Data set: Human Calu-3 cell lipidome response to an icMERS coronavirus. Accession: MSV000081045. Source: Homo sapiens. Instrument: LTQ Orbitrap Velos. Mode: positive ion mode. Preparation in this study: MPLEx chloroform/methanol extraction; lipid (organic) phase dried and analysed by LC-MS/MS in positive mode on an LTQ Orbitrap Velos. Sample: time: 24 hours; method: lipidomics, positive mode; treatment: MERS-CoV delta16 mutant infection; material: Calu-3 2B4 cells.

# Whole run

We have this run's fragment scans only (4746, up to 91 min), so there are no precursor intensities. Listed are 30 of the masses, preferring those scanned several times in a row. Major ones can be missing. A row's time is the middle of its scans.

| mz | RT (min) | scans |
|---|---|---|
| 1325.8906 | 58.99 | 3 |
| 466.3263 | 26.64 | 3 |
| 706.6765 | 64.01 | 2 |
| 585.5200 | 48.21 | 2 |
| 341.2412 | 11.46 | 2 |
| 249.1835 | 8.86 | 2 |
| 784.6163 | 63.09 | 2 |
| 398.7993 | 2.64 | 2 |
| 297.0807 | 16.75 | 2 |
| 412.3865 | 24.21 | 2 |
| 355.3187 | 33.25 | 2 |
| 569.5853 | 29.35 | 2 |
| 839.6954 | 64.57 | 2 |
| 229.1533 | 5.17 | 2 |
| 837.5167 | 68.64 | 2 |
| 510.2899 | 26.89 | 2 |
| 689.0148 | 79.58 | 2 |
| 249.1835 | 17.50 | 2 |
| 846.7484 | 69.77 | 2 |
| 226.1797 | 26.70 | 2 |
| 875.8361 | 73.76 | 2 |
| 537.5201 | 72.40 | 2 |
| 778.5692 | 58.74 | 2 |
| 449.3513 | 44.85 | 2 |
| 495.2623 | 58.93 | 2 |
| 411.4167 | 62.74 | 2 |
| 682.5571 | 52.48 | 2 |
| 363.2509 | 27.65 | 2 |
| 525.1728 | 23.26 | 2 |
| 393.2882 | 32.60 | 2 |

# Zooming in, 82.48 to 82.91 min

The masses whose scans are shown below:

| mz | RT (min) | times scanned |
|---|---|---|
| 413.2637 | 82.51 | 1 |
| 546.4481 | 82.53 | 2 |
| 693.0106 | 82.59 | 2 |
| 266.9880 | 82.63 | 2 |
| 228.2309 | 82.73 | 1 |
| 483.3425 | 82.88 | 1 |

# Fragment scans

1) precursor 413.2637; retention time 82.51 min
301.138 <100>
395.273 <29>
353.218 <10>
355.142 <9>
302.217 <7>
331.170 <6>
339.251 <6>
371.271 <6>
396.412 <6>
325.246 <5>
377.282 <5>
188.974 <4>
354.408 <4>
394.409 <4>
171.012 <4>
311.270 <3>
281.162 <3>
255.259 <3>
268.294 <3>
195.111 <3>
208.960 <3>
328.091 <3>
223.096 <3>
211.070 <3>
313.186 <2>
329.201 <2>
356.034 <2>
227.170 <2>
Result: Best ion formula, uncertain: C24H38NaO4+.

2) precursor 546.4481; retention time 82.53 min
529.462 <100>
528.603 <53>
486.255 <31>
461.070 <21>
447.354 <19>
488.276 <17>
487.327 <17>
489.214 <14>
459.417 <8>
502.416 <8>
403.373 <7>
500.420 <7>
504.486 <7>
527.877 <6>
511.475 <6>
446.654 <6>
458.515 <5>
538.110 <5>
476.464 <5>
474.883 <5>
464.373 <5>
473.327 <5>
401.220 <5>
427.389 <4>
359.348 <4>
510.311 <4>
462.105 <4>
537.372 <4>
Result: Best ion formula, uncertain: C34H60NO4+. This scan alone may not settle the call. Much of the strong signal is not assigned to this ion.

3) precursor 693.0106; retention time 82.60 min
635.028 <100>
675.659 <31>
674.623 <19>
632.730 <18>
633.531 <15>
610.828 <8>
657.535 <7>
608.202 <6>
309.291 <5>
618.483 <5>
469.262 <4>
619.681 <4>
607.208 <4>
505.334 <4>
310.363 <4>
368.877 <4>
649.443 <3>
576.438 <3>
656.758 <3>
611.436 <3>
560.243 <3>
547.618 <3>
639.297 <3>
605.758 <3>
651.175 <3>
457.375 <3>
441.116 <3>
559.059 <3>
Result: Reads as inorganic or metal-containing ion. This scan alone may not settle the call.

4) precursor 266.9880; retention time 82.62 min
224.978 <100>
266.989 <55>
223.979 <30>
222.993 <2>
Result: Reads as inorganic or metal-containing ion.

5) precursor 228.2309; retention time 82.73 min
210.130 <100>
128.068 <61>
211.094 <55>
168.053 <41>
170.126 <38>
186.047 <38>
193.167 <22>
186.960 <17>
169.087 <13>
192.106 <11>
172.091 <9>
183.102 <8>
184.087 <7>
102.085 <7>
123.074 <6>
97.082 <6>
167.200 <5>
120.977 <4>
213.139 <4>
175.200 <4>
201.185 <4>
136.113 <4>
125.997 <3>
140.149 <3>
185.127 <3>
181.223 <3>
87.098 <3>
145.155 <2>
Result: Best ion formula, uncertain: C14H30NO+. This scan alone may not settle the call. Much of the strong signal is not assigned to this ion.

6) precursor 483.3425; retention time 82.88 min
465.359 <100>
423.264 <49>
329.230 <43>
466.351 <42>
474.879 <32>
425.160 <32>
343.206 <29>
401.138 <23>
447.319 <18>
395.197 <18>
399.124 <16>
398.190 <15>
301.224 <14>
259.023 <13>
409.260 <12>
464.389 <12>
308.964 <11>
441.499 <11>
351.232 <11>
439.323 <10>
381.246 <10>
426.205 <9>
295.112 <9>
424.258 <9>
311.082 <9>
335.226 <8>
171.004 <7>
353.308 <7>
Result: Best ion formula, uncertain: C29H48NaO4+. This scan alone may not settle the call.

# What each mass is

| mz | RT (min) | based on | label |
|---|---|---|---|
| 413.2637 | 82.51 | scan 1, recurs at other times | tentatively C24H38NaO4+ (perhaps background, or a peak's tail) |
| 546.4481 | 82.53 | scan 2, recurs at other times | tentatively C34H60NO4+ (the spectrum may be mixed) (perhaps background, or a peak's tail) |
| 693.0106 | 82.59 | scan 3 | probably an inorganic or metal-containing ion |
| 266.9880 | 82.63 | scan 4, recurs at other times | probably an inorganic or metal-containing ion (perhaps background, or a peak's tail) |
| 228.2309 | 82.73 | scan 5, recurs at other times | tentatively C14H30NO+ (the spectrum may be mixed) (perhaps background, or a peak's tail) |
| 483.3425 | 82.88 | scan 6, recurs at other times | tentatively C29H48NaO4+ (perhaps background, or a peak's tail) |